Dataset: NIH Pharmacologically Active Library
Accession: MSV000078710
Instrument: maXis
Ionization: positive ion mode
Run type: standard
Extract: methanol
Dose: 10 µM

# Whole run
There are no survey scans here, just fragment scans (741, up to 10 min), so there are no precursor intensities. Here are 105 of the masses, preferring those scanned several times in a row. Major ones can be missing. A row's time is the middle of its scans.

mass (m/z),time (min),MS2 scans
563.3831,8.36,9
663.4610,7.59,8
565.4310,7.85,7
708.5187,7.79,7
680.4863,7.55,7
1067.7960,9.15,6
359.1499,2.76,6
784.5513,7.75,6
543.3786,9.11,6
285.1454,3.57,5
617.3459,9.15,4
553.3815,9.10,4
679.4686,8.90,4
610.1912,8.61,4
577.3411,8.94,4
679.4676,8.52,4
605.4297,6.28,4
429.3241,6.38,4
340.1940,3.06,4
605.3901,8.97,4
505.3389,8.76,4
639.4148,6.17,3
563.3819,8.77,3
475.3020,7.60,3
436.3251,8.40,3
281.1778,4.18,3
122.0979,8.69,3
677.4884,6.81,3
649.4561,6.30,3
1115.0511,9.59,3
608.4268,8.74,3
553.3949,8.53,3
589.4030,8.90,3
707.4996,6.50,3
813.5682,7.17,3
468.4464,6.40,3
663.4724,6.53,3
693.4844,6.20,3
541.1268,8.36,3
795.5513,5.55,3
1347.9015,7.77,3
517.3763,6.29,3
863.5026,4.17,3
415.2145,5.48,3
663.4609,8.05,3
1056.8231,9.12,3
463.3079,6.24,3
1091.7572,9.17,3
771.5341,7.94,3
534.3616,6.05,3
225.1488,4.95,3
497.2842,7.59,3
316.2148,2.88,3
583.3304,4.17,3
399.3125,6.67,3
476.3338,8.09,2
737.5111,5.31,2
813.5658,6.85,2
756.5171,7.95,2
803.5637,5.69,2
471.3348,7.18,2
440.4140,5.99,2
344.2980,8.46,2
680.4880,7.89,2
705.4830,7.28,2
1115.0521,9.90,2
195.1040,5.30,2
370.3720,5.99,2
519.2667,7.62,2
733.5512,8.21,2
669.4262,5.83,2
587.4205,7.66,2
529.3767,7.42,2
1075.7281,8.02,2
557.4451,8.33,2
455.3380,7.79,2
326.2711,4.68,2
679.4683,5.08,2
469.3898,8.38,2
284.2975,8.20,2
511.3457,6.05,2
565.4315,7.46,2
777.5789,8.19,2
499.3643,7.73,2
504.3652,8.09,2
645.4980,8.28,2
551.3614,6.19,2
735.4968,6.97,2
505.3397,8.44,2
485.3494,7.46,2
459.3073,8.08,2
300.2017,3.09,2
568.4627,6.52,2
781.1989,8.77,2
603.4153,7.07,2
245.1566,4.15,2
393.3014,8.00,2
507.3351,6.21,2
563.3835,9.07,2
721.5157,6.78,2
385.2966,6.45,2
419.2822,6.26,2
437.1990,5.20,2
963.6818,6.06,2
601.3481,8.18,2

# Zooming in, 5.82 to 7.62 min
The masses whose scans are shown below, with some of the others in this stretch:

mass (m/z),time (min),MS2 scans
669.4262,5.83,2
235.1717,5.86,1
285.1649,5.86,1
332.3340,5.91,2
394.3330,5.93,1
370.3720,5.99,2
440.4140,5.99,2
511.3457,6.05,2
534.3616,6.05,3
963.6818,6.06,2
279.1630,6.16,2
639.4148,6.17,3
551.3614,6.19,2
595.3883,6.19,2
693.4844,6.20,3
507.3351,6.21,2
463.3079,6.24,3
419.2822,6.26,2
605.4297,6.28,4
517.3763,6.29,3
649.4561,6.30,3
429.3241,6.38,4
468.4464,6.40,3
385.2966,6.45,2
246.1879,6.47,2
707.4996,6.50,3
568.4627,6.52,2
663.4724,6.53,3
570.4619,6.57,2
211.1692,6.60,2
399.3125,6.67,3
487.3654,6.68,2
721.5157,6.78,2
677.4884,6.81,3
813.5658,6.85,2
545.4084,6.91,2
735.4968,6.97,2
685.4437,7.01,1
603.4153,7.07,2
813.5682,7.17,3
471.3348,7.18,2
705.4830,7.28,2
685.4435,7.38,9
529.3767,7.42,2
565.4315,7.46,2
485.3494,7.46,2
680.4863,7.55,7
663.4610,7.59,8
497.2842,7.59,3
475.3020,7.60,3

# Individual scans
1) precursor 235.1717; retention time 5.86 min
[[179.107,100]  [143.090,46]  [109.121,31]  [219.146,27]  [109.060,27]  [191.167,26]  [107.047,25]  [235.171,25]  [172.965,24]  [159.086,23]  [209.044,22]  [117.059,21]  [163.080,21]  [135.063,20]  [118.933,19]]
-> The ion is C15H23O2+. A better scan would help confirm this. Much of the strong signal is not assigned to this ion.

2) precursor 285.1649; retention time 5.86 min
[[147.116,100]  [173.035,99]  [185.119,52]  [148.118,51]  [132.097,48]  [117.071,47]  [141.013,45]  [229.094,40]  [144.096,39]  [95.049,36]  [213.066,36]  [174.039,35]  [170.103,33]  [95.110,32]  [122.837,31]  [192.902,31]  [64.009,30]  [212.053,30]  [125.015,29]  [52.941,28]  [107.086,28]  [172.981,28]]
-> The ion is C15H26O3P+. A better scan would help confirm this. Much of the strong signal is not assigned to this ion.

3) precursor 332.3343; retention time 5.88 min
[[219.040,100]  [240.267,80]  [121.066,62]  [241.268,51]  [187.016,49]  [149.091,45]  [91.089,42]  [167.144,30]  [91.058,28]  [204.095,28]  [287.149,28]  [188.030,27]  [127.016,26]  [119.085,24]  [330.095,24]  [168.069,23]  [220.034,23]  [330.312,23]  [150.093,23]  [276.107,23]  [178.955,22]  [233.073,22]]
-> Tentative composition C23H42N+. A better scan would help confirm this. Much of the strong signal is not assigned to this ion.

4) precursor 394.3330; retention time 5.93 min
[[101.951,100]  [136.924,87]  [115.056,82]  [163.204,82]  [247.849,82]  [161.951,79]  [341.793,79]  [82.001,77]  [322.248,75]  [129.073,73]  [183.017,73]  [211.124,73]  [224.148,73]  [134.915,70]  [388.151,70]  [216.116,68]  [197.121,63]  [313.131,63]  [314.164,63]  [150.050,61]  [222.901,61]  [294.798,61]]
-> Tentative composition C22H45NNaO3+. Another ion of the same compound would help confirm this. Much of the strong signal is not assigned to this ion.

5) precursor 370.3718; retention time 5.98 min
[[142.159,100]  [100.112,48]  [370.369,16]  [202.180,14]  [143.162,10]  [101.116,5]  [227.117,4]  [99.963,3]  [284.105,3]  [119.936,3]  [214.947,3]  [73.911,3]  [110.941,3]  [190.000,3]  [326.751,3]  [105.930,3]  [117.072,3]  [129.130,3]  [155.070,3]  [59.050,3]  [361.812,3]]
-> Tentative composition C23H48NO2+. A better scan would help confirm this. Estimated probability 0.75.
Fragment ions:
370.369 precursor
202.180 C11H24NO2+
142.159 C9H20N+
100.112 C6H14N+

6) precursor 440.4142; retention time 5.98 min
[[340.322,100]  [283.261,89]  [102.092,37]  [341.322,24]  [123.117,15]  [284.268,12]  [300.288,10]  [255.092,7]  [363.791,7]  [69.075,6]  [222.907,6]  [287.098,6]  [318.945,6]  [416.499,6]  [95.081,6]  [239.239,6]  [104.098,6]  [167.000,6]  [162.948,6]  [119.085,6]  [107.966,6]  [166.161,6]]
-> Ion C27H54NO3+, likely [M+H]+ of C27H53NO3; structure open. Estimated probability 0.80.
Fragment ions:
340.322 C21H42NO2+
300.288 C18H38NO2+
283.261 C18H35O2+
239.239 C16H31O+
123.117 C9H15+
119.085 C9H11+
102.092 C5H12NO+
Structure candidates for C27H53NO3 [M+H]+, most likely first:
CCCCCCCCCCCCCCCC(=O)OCCN1C(C)(C)CC(O)CC1(C)C (in silico): 0.22
something else: 0.78

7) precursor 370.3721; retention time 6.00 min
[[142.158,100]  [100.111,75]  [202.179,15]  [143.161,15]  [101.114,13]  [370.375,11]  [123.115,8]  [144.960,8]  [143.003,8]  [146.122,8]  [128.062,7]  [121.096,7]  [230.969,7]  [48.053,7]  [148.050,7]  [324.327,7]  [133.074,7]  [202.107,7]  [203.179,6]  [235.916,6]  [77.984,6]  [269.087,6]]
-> Tentative composition C23H48NO2+. A better scan would help confirm this. Estimated probability 0.74.
Fragment ions:
324.327 C21H42NO+
203.179 C15H23+
202.179 C11H24NO2+
142.158 C9H20N+
123.115 C9H15+
100.111 C6H14N+

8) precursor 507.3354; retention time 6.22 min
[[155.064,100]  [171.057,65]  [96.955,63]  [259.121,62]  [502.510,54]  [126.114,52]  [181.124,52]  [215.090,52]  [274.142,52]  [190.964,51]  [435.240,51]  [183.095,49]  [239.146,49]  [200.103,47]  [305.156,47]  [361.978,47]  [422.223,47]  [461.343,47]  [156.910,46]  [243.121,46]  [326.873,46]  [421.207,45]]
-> Tentative composition C29H47O7+. A better scan would help confirm this.

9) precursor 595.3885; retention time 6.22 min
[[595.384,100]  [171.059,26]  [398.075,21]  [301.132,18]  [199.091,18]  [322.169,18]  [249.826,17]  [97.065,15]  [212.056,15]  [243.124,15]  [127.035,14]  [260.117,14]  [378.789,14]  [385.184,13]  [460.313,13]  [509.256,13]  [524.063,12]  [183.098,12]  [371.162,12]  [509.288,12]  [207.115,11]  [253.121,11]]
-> Tentative composition C33H55O9+. A better scan would help confirm this. Much of the strong signal is not assigned to this ion.

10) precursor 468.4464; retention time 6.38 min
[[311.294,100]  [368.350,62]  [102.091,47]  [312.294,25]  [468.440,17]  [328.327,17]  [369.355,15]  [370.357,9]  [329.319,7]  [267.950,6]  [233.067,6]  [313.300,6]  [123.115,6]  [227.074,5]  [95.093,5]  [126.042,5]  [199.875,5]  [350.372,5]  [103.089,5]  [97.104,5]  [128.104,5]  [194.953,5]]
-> [M+H]+ of C29H57NO3; a weak lead is CCCCCCCCCCCCCCCCCC(=O)OCCN1C(C)(C)CC(O)CC1(C)C or something close to it. Estimated probability 0.69. Likely class: Fatty Acyls. A better scan would help confirm this.
Fragment ions:
468.440 precursor
368.350 C23H46NO2+
311.294 C20H39O2+
123.115 C9H15+
102.091 C5H12NO+

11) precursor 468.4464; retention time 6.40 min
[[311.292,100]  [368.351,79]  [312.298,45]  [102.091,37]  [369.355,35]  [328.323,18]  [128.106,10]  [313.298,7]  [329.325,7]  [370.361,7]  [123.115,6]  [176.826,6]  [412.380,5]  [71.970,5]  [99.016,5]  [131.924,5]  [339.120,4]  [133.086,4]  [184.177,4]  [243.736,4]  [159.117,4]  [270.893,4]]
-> [M+H]+ of C29H57NO3; a weak lead is CCCCCCCCCCCCCCCCCC(=O)OCCN1C(C)(C)CC(O)CC1(C)C or something close to it. Estimated probability 0.60.
Fragment ions:
412.380 C25H50NO3+
368.351 C23H46NO2+
328.323 C20H42NO2+
311.292 C20H39O2+
128.106 C7H14NO+
123.115 C9H15+
102.091 C5H12NO+

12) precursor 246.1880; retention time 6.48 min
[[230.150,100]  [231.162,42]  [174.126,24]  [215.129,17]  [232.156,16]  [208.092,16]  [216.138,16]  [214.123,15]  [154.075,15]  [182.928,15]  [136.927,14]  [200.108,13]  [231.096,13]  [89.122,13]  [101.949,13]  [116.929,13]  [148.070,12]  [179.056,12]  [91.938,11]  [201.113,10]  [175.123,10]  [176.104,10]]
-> Tentative composition C16H24NO+. A better scan would help confirm this. Much of the strong signal is not assigned to this ion.

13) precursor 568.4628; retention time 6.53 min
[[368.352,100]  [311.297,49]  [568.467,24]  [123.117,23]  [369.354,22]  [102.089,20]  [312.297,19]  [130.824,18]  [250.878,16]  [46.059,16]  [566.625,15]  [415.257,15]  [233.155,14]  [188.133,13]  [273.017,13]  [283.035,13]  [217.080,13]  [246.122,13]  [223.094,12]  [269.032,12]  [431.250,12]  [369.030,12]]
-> Tentative composition C33H62NO6+. A better scan would help confirm this.

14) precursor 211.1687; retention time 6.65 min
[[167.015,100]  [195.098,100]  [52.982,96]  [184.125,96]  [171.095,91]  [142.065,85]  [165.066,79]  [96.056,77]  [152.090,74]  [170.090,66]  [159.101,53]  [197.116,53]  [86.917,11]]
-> Tentative composition C9H19N6+. Much of the strong signal is not assigned to this ion.

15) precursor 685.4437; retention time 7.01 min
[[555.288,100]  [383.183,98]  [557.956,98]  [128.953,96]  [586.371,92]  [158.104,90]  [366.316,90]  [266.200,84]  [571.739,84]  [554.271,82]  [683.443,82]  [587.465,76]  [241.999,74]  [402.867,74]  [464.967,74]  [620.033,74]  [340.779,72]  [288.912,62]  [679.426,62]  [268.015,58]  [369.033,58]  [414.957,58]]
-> Tentative composition C42H63NaO4P+. Another ion of the same compound would help confirm this. Much of the strong signal is not assigned to this ion.

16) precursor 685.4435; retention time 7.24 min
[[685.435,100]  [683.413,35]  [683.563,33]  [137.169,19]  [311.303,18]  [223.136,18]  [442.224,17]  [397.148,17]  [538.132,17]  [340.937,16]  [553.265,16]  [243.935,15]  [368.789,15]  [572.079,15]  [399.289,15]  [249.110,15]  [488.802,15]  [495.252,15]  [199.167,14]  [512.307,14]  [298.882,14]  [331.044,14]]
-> Tentative composition C42H63NaO4P+. Another ion of the same compound would help confirm this.

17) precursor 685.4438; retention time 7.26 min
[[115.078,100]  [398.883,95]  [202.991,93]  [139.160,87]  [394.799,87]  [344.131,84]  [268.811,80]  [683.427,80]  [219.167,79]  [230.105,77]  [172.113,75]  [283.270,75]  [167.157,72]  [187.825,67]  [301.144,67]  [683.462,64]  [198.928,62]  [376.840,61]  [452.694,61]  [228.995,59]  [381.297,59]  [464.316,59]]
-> Tentative composition C42H63NaO4P+. Another ion of the same compound would help confirm this.

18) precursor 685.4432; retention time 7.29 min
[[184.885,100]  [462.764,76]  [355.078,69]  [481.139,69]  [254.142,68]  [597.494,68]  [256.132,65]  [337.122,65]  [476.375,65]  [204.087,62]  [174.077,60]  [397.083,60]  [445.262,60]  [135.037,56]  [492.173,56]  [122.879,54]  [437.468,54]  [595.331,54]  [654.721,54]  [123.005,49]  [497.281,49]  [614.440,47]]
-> Tentative composition C42H63NaO4P+. Another ion of the same compound would help confirm this.

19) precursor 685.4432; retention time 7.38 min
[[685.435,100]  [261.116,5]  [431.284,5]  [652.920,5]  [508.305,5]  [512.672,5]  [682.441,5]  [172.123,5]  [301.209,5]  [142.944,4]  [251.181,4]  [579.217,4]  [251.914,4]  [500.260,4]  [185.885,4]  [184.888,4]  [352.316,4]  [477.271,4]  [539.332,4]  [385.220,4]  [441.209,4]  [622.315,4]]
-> Tentative composition C42H63NaO4P+. Another ion of the same compound would help confirm this.

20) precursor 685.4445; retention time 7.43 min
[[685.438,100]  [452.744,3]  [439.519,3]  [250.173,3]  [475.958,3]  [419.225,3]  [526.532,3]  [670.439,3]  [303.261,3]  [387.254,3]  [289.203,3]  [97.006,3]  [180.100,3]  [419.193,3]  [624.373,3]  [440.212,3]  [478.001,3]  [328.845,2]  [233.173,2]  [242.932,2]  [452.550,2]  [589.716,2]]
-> Tentative composition C42H63NaO4P+. Another ion of the same compound would help confirm this.

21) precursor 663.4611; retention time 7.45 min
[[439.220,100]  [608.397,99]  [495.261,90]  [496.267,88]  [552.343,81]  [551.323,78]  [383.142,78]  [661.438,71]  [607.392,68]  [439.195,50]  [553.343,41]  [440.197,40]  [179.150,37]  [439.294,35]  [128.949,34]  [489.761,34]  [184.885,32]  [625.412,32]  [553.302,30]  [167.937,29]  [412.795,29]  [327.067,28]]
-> Tentative composition C42H64O4P+. A better scan would help confirm this.

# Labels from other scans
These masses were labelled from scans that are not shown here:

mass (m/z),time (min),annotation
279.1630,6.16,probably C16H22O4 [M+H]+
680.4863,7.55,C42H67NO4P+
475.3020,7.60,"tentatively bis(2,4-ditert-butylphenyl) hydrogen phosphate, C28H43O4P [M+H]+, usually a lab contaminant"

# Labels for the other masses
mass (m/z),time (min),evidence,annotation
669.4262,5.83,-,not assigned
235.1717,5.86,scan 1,probably C15H23O2+ (the spectrum may be mixed)
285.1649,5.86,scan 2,probably C15H26O3P+ (the spectrum may be mixed)
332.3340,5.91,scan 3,tentatively C23H42N+ (the spectrum may be mixed)
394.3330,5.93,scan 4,tentatively C22H45NNaO3+ (the spectrum may be mixed)
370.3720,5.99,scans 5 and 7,tentatively C23H48NO2+
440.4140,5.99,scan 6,probably C27H53NO3 [M+H]+
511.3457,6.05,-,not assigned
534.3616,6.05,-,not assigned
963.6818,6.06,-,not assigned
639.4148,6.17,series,"probably an ethoxylated polymer, one of a series with steps of C2H4O"
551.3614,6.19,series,"probably an ethoxylated polymer, one of a series with steps of C2H4O"
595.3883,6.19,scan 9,"tentatively C33H55O9+ (the spectrum may be mixed), in a PEG-type series, so probably a contaminant"
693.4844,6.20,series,"probably an ethoxylated polymer, one of a series with steps of C2H4O"
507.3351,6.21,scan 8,"tentatively C29H47O7+, in a PEG-type series, so probably a contaminant"
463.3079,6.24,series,"probably an ethoxylated polymer, one of a series with steps of C2H4O"
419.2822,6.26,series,"probably an ethoxylated polymer, one of a series with steps of C2H4O"
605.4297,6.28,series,"probably an ethoxylated polymer, one of a series with steps of C2H4O"
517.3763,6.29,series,"probably an ethoxylated polymer, one of a series with steps of C2H4O"
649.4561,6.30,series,"probably an ethoxylated polymer, one of a series with steps of C2H4O"
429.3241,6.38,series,"probably an ethoxylated polymer, one of a series with steps of C2H4O"
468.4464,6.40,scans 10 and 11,"tentatively CCCCCCCCCCCCCCCCCC(=O)OCCN1C(C)(C)CC(O)CC1(C)C or an isomer, C29H57NO3 [M+H]+, usually a lab contaminant"
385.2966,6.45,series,"probably an ethoxylated polymer, one of a series with steps of C2H4O"
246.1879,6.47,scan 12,tentatively C16H24NO+ (the spectrum may be mixed)
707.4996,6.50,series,"probably an ethoxylated polymer, one of a series with steps of C2H4O"
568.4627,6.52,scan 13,tentatively C33H62NO6+
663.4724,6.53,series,"probably an ethoxylated polymer, one of a series with steps of C2H4O"
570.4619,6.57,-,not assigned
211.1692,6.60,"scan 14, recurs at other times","tentatively C9H19N6+ (the spectrum may be mixed) (perhaps background, or a peak's tail)"
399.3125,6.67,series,"probably an ethoxylated polymer, one of a series with steps of C2H4O"
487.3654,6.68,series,"probably an ethoxylated polymer, one of a series with steps of C2H4O"
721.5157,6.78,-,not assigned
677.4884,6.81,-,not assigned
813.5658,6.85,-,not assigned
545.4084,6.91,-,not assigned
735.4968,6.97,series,"probably an ethoxylated polymer, one of a series with steps of C2H4O"
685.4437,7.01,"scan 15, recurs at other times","tentatively C42H63NaO4P+ (the spectrum may be mixed) (perhaps background, or a peak's tail)"
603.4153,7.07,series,"probably an ethoxylated polymer, one of a series with steps of C2H4O"
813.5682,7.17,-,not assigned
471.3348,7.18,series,"probably an ethoxylated polymer, one of a series with steps of C2H4O"
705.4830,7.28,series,"probably an ethoxylated polymer, one of a series with steps of C2H4O"
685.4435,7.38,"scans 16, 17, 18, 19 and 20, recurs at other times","tentatively C42H63NaO4P+ (perhaps background, or a peak's tail)"
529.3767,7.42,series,"probably an ethoxylated polymer, one of a series with steps of C2H4O"
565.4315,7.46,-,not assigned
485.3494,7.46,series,"probably an ethoxylated polymer, one of a series with steps of C2H4O"
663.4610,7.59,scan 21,tentatively C42H64O4P+
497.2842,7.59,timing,"probably [M+Na]+ of the molecule that gives 475.3020 (C28H43O4P), usually a lab contaminant"

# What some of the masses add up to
- At 7.60 min, 2 masses probably come from one molecule, tentatively bis(2,4-ditert-butylphenyl) hydrogen phosphate (C28H43O4P), usually a lab contaminant: 475.3020 [M+H]+ and 497.2842 [M+Na]+.